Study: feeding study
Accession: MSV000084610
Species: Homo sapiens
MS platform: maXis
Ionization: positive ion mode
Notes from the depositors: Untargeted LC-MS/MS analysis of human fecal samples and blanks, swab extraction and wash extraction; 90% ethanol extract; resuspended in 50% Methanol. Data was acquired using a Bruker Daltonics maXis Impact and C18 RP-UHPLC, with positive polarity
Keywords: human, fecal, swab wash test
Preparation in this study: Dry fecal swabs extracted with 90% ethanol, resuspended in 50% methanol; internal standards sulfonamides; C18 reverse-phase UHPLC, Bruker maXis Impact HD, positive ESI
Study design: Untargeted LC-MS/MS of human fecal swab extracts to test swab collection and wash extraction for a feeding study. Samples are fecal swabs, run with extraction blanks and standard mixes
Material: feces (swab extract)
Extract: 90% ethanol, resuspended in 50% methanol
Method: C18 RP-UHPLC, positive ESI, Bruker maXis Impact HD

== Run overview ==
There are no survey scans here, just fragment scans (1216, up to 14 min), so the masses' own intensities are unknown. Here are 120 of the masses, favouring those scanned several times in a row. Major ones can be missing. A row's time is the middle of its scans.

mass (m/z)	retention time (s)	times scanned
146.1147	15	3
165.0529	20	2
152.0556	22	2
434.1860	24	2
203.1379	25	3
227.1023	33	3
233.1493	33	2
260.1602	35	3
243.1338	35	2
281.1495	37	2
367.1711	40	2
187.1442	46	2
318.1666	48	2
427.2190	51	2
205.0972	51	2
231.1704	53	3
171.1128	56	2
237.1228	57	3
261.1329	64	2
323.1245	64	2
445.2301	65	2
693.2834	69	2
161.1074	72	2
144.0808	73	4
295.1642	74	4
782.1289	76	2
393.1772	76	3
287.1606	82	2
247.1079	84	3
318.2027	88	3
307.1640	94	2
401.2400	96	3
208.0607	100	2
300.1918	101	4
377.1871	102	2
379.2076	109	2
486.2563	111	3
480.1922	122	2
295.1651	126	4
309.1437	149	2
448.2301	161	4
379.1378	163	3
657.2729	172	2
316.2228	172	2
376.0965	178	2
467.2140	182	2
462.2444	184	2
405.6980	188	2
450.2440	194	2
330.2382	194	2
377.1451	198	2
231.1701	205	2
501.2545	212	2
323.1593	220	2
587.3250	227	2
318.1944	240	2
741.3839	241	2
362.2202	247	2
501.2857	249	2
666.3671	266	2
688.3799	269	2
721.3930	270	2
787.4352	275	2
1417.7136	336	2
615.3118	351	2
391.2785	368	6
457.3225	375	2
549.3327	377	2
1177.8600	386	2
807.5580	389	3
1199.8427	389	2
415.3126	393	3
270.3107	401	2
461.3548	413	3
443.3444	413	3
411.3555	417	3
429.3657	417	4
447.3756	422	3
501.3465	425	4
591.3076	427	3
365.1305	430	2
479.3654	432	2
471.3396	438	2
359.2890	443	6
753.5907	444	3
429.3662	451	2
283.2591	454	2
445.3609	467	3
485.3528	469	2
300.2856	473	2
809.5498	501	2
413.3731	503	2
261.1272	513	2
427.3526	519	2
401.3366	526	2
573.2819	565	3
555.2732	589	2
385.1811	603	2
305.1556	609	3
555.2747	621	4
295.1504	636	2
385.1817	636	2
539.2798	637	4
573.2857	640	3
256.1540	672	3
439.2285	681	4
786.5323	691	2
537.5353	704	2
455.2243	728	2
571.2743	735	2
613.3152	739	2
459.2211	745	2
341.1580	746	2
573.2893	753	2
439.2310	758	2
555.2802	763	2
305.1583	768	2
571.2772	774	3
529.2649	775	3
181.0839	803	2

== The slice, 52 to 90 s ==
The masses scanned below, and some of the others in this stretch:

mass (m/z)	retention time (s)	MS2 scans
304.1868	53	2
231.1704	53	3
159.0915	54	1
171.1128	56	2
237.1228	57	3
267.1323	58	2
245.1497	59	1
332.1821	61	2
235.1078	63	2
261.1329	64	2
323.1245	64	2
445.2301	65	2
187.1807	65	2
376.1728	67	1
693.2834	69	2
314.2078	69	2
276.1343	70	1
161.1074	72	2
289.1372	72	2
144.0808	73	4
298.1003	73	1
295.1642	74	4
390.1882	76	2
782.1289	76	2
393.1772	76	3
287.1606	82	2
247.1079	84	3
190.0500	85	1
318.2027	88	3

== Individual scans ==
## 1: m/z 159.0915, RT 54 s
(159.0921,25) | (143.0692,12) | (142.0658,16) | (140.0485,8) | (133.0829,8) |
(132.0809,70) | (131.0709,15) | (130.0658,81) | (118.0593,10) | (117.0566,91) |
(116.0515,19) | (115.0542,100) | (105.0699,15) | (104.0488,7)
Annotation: Likely formula C10H10N2 ([M+H]+, ion C10H11N2+). Estimated probability 0.94.
Assigned peaks:
- 159.0921: C10H11N2+ (precursor)
- 142.0658: C10H8N+ (loss of NH3)
- 132.0809: C9H10N+ (loss of HCN)
- 130.0658: C9H8N+ (loss of CH3N)
- 115.0542: C9H7+ (loss of CH4N2)
- 105.0699: C8H9+ (loss of C2H2N2)
- 104.0488: C7H6N+ (loss of C3H5N)
Possible structures for C10H10N2 [M+H]+ (probability):
- 1,2,3,4-tetrahydropyrrolo[2,3-b]indole, c1ccc2c3c([nH]c2c1)NCC3 (39%)
- 3-(aziridin-2-yl)-1H-indole, c1ccc2c(C3CN3)c[nH]c2c1 (10%)
- 2-(1H-indol-3-yl)ethanimine, N=CCc1c[nH]c2ccccc12 (6%)
- something else (45%)

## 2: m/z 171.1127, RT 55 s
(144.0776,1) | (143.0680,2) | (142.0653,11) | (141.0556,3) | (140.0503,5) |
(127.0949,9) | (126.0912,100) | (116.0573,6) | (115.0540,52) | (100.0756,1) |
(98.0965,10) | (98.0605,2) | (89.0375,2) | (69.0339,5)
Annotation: Likely formula C8H14N2O2 ([M+H]+, ion C8H15N2O2+). Estimated probability 0.72.
Assigned peaks:
- 126.0912: C7H12NO+ (loss of CH3NO)
- 98.0965: C6H12N+ (loss of C2H3NO2)
- 69.0339: C4H5O+
Possible structures for C8H14N2O2 [M+H]+ (probability):
- 2-methyl-5-propan-2-yl-2,5-dihydropyrazine-3,6-diol, CC1N=C(O)C(C(C)C)N=C1O (26%)
- 3-ethyl-3,6-dimethylpiperazine-2,5-dione, CCC1(C)NC(=O)C(C)NC1=O (4%)
- 6-ethyl-3,3-dimethylpiperazine-2,5-dione, CCC1NC(=O)C(C)(C)NC1=O (3%)
- something else (67%)

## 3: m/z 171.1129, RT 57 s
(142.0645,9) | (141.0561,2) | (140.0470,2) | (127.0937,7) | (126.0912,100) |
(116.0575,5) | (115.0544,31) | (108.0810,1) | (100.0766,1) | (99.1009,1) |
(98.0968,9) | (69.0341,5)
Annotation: Likely formula C8H14N2O2 ([M+H]+, ion C8H15N2O2+). Estimated probability 0.72.
Assigned peaks:
- 126.0912: C7H12NO+ (loss of CH3NO)
- 98.0968: C6H12N+ (loss of C2H3NO2)
- 69.0341: C4H5O+
Possible structures for C8H14N2O2 [M+H]+ (probability):
- 2-methyl-5-propan-2-yl-2,5-dihydropyrazine-3,6-diol, CC1N=C(O)C(C(C)C)N=C1O (26%)
- 3-ethyl-3,6-dimethylpiperazine-2,5-dione, CCC1(C)NC(=O)C(C)NC1=O (4%)
- 6-ethyl-3,3-dimethylpiperazine-2,5-dione, CCC1NC(=O)C(C)(C)NC1=O (3%)
- something else (67%)

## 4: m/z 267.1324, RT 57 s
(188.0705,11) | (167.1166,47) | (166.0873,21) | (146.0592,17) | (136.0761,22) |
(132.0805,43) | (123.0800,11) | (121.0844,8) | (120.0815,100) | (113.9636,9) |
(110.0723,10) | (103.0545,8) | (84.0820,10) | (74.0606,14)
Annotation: Best ion formula, uncertain: C11H20N2NaO4+. This ion alone may not settle the call. Estimated probability 0.82.
Assigned peaks:
- 166.0873: C9H12NO2+
- 146.0592: C9H8NO+
- 136.0761: C8H10NO+
- 132.0805: C9H10N+
- 123.0800: C8H11O+
- 120.0815: C8H10N+
- 103.0545: C8H7+
- 74.0606: C3H8NO+

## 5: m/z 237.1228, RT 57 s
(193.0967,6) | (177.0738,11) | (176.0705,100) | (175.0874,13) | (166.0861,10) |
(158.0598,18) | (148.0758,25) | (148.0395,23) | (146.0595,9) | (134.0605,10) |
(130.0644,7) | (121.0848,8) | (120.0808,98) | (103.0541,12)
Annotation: Composition C12H17N2O3+; not identified further. Estimated probability 0.91.
Assigned peaks:
- 193.0967: C10H13N2O2+ (loss of C2H4O)
- 176.0705: C10H10NO2+ (loss of C2H7NO)
- 175.0874: C10H11N2O+ (loss of C2H6O2)
- 166.0861: C9H12NO2+ (loss of C3H5NO)
- 158.0598: C10H8NO+
- 148.0758: C9H10NO+ (loss of C3H7NO2)
- 148.0395: C8H6NO2+ (loss of C4H11NO)
- 146.0595: C9H8NO+ (loss of C3H9NO2)
- 134.0605: C8H8NO+
- 130.0644: C9H8N+
- 120.0808: C8H10N+
- 103.0541: C8H7+

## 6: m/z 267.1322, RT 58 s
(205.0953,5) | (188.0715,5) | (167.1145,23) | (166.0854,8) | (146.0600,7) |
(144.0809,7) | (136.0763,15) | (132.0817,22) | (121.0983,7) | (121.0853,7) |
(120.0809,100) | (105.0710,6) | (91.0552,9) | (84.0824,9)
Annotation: Likely formula C11H20N2O4 ([M+Na]+, ion C11H20N2NaO4+). This ion alone may not settle the call. Estimated probability 0.74.
Assigned peaks:
- 205.0953: C9H14N2NaO2+ (loss of C2H6O2)
- 167.1145: C7H16N2NaO+
- 166.0854: C9H12NO2+
- 146.0600: C9H8NO+
- 144.0809: C10H10N+
- 136.0763: C8H10NO+
- 132.0817: C9H10N+
- 120.0809: C8H10N+
- 105.0710: C8H9+
- 91.0552: C7H7+

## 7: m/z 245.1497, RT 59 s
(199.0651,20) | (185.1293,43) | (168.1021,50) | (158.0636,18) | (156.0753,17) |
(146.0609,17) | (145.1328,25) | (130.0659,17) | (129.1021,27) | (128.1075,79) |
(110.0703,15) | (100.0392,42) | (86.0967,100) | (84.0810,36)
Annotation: Elutes with scan 6, and the two masses fit one molecule, C11H20N2O4, as [M+Na]+ there and [M+H]+ here. That would make the ion C11H21N2O4+.
Assigned peaks:
- 185.1293: C9H17N2O2+ (loss of C2H4O2)
- 168.1021: C9H14NO2+ (loss of C2H7NO2)
- 146.0609: C9H8NO+
- 145.1328: C7H17N2O+
- 130.0659: C9H8N+
- 129.1021: C6H13N2O+
- 128.1075: C7H14NO+
- 100.0392: C4H6NO2+
- 86.0967: C5H12N+
- 84.0810: C5H10N+
Possible structures for C11H20N2O4 [M+H]+ (probability):
- CC(=O)NCCCCCNC(=O)CCC(=O)O (in silico) (20%)
- something else (80%)

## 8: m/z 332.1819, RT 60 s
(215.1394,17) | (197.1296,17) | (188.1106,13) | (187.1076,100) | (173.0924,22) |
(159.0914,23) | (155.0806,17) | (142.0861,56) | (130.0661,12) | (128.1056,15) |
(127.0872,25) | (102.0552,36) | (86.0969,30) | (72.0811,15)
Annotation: Likely formula C14H25N3O6 ([M+H]+, ion C14H26N3O6+). Estimated probability 0.96.
Assigned peaks:
- 215.1394: C10H19N2O3+
- 197.1296: C10H17N2O2+
- 187.1076: C8H15N2O3+
- 173.0924: C7H13N2O3+
- 159.0914: C10H11N2+
- 155.0806: C7H11N2O2+
- 142.0861: C7H12NO2+
- 130.0661: C9H8N+
- 127.0872: C6H11N2O+
- 102.0552: C4H8NO2+
- 86.0969: C5H12N+
- 72.0811: C4H10N+
Possible structures for C14H25N3O6 [M+H]+ (probability):
- Glu-Ala-Ile, CCC(C)C(NC(=O)C(C)NC(=O)C(N)CCC(=O)O)C(=O)O (8%)
- Glu-Ala-Leu, CC(C)CC(NC(=O)C(C)NC(=O)C(N)CCC(=O)O)C(=O)O (3%)
- something else (89%)

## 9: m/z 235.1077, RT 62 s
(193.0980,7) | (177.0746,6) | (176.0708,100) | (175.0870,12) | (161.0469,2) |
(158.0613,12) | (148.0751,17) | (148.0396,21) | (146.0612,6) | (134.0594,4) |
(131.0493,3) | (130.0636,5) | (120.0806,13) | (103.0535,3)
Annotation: Likely formula C12H14N2O3 ([M+H]+, ion C12H15N2O3+). Estimated probability 0.96.
Assigned peaks:
- 193.0980: C10H13N2O2+ (loss of C2H2O)
- 176.0708: C10H10NO2+ (loss of C2H5NO)
- 175.0870: C10H11N2O+ (loss of C2H4O2)
- 148.0751: C9H10NO+ (loss of C3H5NO2)
- 148.0396: C8H6NO2+ (loss of C4H9NO)
- 146.0612: C9H8NO+ (loss of C3H7NO2)
- 120.0806: C8H10N+

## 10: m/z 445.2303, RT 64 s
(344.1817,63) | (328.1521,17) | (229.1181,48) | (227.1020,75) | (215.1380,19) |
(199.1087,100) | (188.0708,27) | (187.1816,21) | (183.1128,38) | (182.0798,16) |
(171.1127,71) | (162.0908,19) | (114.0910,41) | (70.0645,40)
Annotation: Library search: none. Candidate ion formulas, none certain: C17H38N2O9P+ 0.08. Small ions: 70.0645 C4H8N+.

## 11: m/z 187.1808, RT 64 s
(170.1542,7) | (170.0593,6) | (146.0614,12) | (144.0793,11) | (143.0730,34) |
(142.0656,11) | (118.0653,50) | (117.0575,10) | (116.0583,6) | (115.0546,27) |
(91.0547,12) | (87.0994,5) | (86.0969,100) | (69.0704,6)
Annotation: Likely formula C10H22N2O ([M+H]+, ion C10H23N2O+). Much of the strong signal is not assigned to this ion.

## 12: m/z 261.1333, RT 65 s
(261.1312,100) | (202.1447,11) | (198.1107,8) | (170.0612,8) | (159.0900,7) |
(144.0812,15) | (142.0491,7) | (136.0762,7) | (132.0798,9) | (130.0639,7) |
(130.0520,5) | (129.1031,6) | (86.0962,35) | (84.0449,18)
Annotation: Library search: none. Candidate ion formulas, none certain: C13H17N4O2+ 0.12. Small ions: 144.0812 C10H10N+, 129.1031 C6H13N2O+, 86.0962 C5H12N+, 84.0449 C4H6NO+.

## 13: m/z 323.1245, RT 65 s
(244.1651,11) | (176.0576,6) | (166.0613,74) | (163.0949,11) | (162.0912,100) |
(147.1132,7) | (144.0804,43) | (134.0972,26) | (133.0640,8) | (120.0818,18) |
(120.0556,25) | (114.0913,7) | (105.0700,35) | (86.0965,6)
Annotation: Best ion formula, uncertain: C15H19N2O6+. Estimated probability 0.65.
Assigned peaks:
- 162.0912: C10H12NO+
- 144.0804: C10H10N+
- 134.0972: C9H12N+
- 133.0640: C9H9O+
- 120.0818: C8H10N+
- 114.0913: C6H12NO+
- 105.0700: C8H9+
- 86.0965: C5H12N+
Possible structures for C15H18N2O6 [M+H]+ (probability):
- O=CC(Cc1ccccc1)NCC(=O)NC(CC(=O)O)C(=O)O (in silico) (12%)
- something else (88%)

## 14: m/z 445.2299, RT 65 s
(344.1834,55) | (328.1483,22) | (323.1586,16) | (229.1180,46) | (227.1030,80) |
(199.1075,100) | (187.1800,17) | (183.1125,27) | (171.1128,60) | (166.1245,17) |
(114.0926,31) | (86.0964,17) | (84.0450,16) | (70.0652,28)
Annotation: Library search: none. Candidate ion formulas, none certain: C19H33N4O8+ 0.08. Small ions: 86.0964 C5H12N+, 84.0450 C4H6NO+, 70.0652 C4H8N+.

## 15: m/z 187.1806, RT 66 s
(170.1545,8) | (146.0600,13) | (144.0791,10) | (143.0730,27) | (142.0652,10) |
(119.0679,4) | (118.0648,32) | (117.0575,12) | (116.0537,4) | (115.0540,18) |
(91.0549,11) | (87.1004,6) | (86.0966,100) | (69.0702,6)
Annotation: Likely formula C10H22N2O ([M+H]+, ion C10H23N2O+). Much of the strong signal is not assigned to this ion.

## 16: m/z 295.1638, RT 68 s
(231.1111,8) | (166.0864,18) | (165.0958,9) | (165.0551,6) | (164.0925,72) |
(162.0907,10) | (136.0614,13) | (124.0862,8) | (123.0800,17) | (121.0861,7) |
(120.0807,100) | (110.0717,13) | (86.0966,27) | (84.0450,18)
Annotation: Best ion formula, uncertain: C15H23N2O4+. This scan alone may not settle the call. Estimated probability 0.64.
Assigned peaks:
- 231.1111: C13H15N2O2+
- 166.0864: C9H12NO2+
- 165.0551: C9H9O3+
- 164.0925: C6H14NO4+
- 162.0907: C10H12NO+
- 136.0614: C4H10NO4+
- 123.0800: C8H11O+
- 120.0807: C8H10N+
- 86.0966: C5H12N+
- 84.0450: C4H6NO+
Possible structures for C15H22N2O4 [M+H]+ (probability):
- 2-(6-aminohexanoylamino)-3-(4-hydroxyphenyl)propanoic acid, NCCCCCC(=O)NC(Cc1ccc(O)cc1)C(=O)O (7%)
- H-Leu-Tyr-OH, CC(C)CC(N)C(=O)NC(Cc1ccc(O)cc1)C(=O)O (7%)
- something else (86%)

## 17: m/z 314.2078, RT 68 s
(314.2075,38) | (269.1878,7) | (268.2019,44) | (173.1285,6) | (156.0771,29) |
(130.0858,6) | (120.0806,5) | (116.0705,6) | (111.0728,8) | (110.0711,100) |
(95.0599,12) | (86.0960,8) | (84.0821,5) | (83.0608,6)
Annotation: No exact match. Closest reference: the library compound, CCCCCCCCC(=O)NC(Cc1c[nH]cn1)C(=O)O ([M+H]+ 296.1969), shifted by +18.0106 (+H2O). Ion formula C15H28N3O4+. The link is tentative.
Assigned peaks:
- 314.2075: C15H28N3O4+ (precursor)
- 269.1878: C14H25N2O3+ (loss of CH3NO)
- 268.2019: C14H26N3O2+ (loss of CH2O2)
- 156.0771: C6H10N3O2+
- 120.0806: C8H10N+
- 116.0705: C5H10NO2+
- 110.0711: C5H8N3+
- 95.0599: C5H7N2+
- 86.0960: C5H12N+
- 83.0608: C4H7N2+

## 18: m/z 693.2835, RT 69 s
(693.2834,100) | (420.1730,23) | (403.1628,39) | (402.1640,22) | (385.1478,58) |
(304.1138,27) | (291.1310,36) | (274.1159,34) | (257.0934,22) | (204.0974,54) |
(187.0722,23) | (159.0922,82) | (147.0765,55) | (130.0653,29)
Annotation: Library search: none. Candidate ion formulas, none certain: C28H45N4O16+ 0.14. Small ions: 130.0653 C9H8N+.

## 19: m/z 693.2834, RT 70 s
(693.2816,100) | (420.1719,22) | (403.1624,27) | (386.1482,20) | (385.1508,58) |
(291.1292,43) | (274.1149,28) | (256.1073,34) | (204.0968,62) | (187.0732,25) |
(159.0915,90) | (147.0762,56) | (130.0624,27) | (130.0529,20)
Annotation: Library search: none. Candidate ion formulas, none certain: C39H42N4O6P+ 0.17.

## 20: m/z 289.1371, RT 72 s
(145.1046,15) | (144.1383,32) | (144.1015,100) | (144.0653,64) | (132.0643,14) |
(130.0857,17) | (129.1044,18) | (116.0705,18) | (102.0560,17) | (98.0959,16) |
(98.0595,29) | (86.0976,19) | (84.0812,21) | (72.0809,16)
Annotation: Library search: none. No formula scored well. Small ions: 144.0653 C6H10NO3+, 132.0643 C5H10NO3+, 116.0705 C5H10NO2+, 102.0560 C4H8NO2+, 98.0959 C6H12N+, 86.0976 C5H12N+, 84.0812 C5H10N+, 72.0809 C4H10N+.

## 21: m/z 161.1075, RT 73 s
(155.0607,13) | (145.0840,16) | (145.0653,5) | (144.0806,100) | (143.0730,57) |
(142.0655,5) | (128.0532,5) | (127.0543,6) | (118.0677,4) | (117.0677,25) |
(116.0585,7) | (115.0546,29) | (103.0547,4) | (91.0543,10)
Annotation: [M+H]+ of C10H12N2, probably Tryptamine, NCCc1c[nH]c2ccccc12. Estimated probability 0.83.
Assigned peaks:
- 144.0806: C10H10N+ (loss of NH3)
- 115.0546: C9H7+ (loss of CH6N2)
- 91.0543: C7H7+ (loss of C3H6N2)
Possible structures for C10H12N2 [M+H]+ (probability):
- Tryptamine, NCCc1c[nH]c2ccccc12 (83%)
- something else (17%)

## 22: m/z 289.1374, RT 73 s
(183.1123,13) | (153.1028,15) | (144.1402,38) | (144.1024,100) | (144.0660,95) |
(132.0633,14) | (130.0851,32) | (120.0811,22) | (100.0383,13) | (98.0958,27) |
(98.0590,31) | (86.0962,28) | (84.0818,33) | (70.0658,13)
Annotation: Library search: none. No formula scored well. Small ions: 153.1028 C8H13N2O+, 144.1024 C7H14NO2+, 120.0811 C8H10N+, 98.0958 C6H12N+, 86.0962 C5H12N+, 84.0818 C5H10N+, 70.0658 C4H8N+.

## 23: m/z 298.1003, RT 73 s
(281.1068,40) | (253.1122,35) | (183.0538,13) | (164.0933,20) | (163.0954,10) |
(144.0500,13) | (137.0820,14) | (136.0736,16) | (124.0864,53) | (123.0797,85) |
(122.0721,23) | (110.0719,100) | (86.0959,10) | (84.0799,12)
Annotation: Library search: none. No formula scored well. Small ions: 86.0959 C5H12N+, 84.0799 C5H10N+.

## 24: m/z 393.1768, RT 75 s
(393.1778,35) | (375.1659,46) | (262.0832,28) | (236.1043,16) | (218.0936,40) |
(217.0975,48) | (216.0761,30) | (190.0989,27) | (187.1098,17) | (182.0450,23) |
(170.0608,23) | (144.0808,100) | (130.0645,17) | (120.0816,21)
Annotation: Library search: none. Candidate ion formulas, none certain: C18H25N4O6+ 0.37. Mass differences fit H2O to 375.1659, C8H13NO5 to 190.0989. Small ions: 144.0808 C10H10N+, 120.0816 C8H10N+.

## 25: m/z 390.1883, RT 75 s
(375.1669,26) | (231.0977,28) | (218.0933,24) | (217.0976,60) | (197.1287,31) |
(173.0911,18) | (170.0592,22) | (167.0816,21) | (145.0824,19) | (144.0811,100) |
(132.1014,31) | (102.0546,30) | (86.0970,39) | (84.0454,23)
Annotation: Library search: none. No formula scored well. Small ions: 144.0811 C10H10N+, 102.0546 C4H8NO2+, 86.0970 C5H12N+, 84.0454 C4H6NO+.

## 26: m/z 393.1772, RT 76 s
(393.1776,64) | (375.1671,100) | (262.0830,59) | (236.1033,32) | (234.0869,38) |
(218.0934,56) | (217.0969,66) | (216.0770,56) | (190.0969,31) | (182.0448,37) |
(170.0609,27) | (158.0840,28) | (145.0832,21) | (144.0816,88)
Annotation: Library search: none. Candidate ion formulas, none certain: C18H25N4O6+ 0.56. Top candidate: [M+H]+ of C18H24N4O6. If C18H25N4O6+: assigned ions: 375.1671 C18H23N4O5+, 262.0830 C12H12N3O4+, 236.1033 C11H14N3O3+, 234.0869 C11H12N3O3+, 217.0969 C12H13N2O2+, 216.0770 C11H10N3O2+, 190.0969 C10H12N3O+, 182.0448 C8H8NO4+, 170.0609 C11H8NO+, 144.0816 C10H10N+. Mass differences fit H2O to 375.1671, C8H13NO5 to 190.0969.

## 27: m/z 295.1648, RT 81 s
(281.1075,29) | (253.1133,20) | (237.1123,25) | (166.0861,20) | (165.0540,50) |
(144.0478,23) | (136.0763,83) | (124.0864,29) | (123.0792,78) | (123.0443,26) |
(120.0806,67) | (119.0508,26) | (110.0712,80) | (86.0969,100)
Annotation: Likely formula C15H22N2O4 ([M+H]+, ion C15H23N2O4+). Estimated probability 0.79. Class: Carboxylic acids and derivatives.
Assigned peaks:
- 237.1123: C13H17O4+ (loss of C2H6N2)
- 166.0861: C9H12NO2+
- 165.0540: C9H9O3+
- 136.0763: C8H10NO+
- 123.0792: C8H11O+
- 123.0443: C7H7O2+
- 120.0806: C8H10N+
- 86.0969: C5H12N+
Possible structures for C15H22N2O4 [M+H]+ (probability):
- H-Leu-Tyr-OH, CC(C)CC(N)C(=O)NC(Cc1ccc(O)cc1)C(=O)O (37%)
- Ile-Tyr, CCC(C)C(N)C(=O)NC(Cc1ccc(O)cc1)C(=O)O (3%)
- something else (60%)

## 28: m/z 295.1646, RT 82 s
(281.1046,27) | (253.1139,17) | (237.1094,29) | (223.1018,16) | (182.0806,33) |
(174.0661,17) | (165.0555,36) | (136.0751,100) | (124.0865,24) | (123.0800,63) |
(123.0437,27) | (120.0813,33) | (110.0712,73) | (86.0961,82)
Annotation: Likely formula C15H22N2O4 ([M+H]+, ion C15H23N2O4+). Estimated probability 0.80.
Assigned peaks:
- 182.0806: C9H12NO3+
- 165.0555: C9H9O3+
- 136.0751: C8H10NO+
- 123.0800: C8H11O+
- 123.0437: C7H7O2+
- 120.0813: C8H10N+
- 86.0961: C5H12N+
Possible structures for C15H22N2O4 [M+H]+ (probability):
- H-Leu-Tyr-OH, CC(C)CC(N)C(=O)NC(Cc1ccc(O)cc1)C(=O)O (21%)
- Ile-Tyr, CCC(C)C(N)C(=O)NC(Cc1ccc(O)cc1)C(=O)O (4%)
- 2-(5-aminohexanoylamino)-3-(4-hydroxyphenyl)propanoic acid, CC(N)CCCC(=O)NC(Cc1ccc(O)cc1)C(=O)O (4%)
- CC(C)C(CN)C(=O)NC(Cc1ccc(O)cc1)C(=O)O (3%)
- 2-(2-aminohexanoylamino)-3-(4-hydroxyphenyl)propanoic acid, CCCCC(N)C(=O)NC(Cc1ccc(O)cc1)C(=O)O (in silico) (3%)
- something else (65%)

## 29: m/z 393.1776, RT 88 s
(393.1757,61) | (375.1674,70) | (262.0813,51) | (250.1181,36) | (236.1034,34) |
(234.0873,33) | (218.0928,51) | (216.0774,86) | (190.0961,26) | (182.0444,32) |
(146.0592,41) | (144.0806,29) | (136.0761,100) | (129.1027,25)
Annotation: Best ion formula, uncertain: C18H25N4O6+. Estimated probability 0.54.
Assigned peaks:
- 393.1757: C18H25N4O6+ (precursor)
- 375.1674: C18H23N4O5+ (loss of H2O)
- 262.0813: C12H12N3O4+
- 250.1181: C12H16N3O3+
- 236.1034: C11H14N3O3+
- 234.0873: C11H12N3O3+
- 218.0928: C11H12N3O2+
- 216.0774: C11H10N3O2+
- 190.0961: C10H12N3O+
- 182.0444: C8H8NO4+
- 146.0592: C9H8NO+
- 144.0806: C10H10N+
- 136.0761: C8H10NO+
- 129.1027: C6H13N2O+
Possible structures for C18H24N4O6 [M+H]+ (probability):
- Asn-Tyr-Pro, NC(=O)CC(N)C(=O)NC(Cc1ccc(O)cc1)C(=O)N1CCCC1C(=O)O (23%)
- Tyr-Asn-Pro, NC(=O)CC(NC(=O)C(N)Cc1ccc(O)cc1)C(=O)N1CCCC1C(=O)O (7%)
- something else (70%)

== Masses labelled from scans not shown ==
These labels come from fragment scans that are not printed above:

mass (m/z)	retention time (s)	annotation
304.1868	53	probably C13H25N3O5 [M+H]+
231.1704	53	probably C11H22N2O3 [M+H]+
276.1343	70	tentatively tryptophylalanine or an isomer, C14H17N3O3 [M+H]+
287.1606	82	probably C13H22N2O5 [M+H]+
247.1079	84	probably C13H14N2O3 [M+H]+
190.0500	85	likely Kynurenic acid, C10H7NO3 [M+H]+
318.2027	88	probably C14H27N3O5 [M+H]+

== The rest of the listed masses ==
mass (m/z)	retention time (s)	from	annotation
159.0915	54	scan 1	probably C10H10N2 [M+H]+
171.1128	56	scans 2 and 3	probably C8H14N2O2 [M+H]+
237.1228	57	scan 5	C12H17N2O3+
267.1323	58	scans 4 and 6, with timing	probably [M+Na]+ of the molecule that gives 245.1497 (C11H20N2O4)
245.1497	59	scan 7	probably C11H20N2O4 [M+H]+
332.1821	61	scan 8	probably C14H25N3O6 [M+H]+
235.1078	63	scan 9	probably C12H14N2O3 [M+H]+
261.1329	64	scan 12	unlabelled
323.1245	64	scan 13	tentatively C15H19N2O6+
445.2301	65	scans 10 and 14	unlabelled
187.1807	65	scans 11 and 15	probably C10H22N2O [M+H]+ (the spectrum may be mixed)
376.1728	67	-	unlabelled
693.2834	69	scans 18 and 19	unlabelled
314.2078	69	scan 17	C15H28N3O4+
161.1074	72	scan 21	likely Tryptamine, C10H12N2 [M+H]+
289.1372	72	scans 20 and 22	unlabelled
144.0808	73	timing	probably [M+H-NH3]+ of the molecule that gives 161.1074 (likely Tryptamine)
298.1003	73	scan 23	unlabelled
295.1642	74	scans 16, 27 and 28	probably C15H22N2O4 [M+H]+
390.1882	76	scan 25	unlabelled
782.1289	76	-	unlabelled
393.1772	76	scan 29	tentatively C18H25N4O6+

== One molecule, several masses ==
- At 59 s, 2 masses probably come from one molecule, C11H20N2O4: 245.1497 [M+H]+ and 267.1323 [M+Na]+.
- At 72 s, 2 masses probably come from one molecule, likely Tryptamine (C10H12N2): 161.1074 [M+H]+ and 144.0808 [M+H-NH3]+.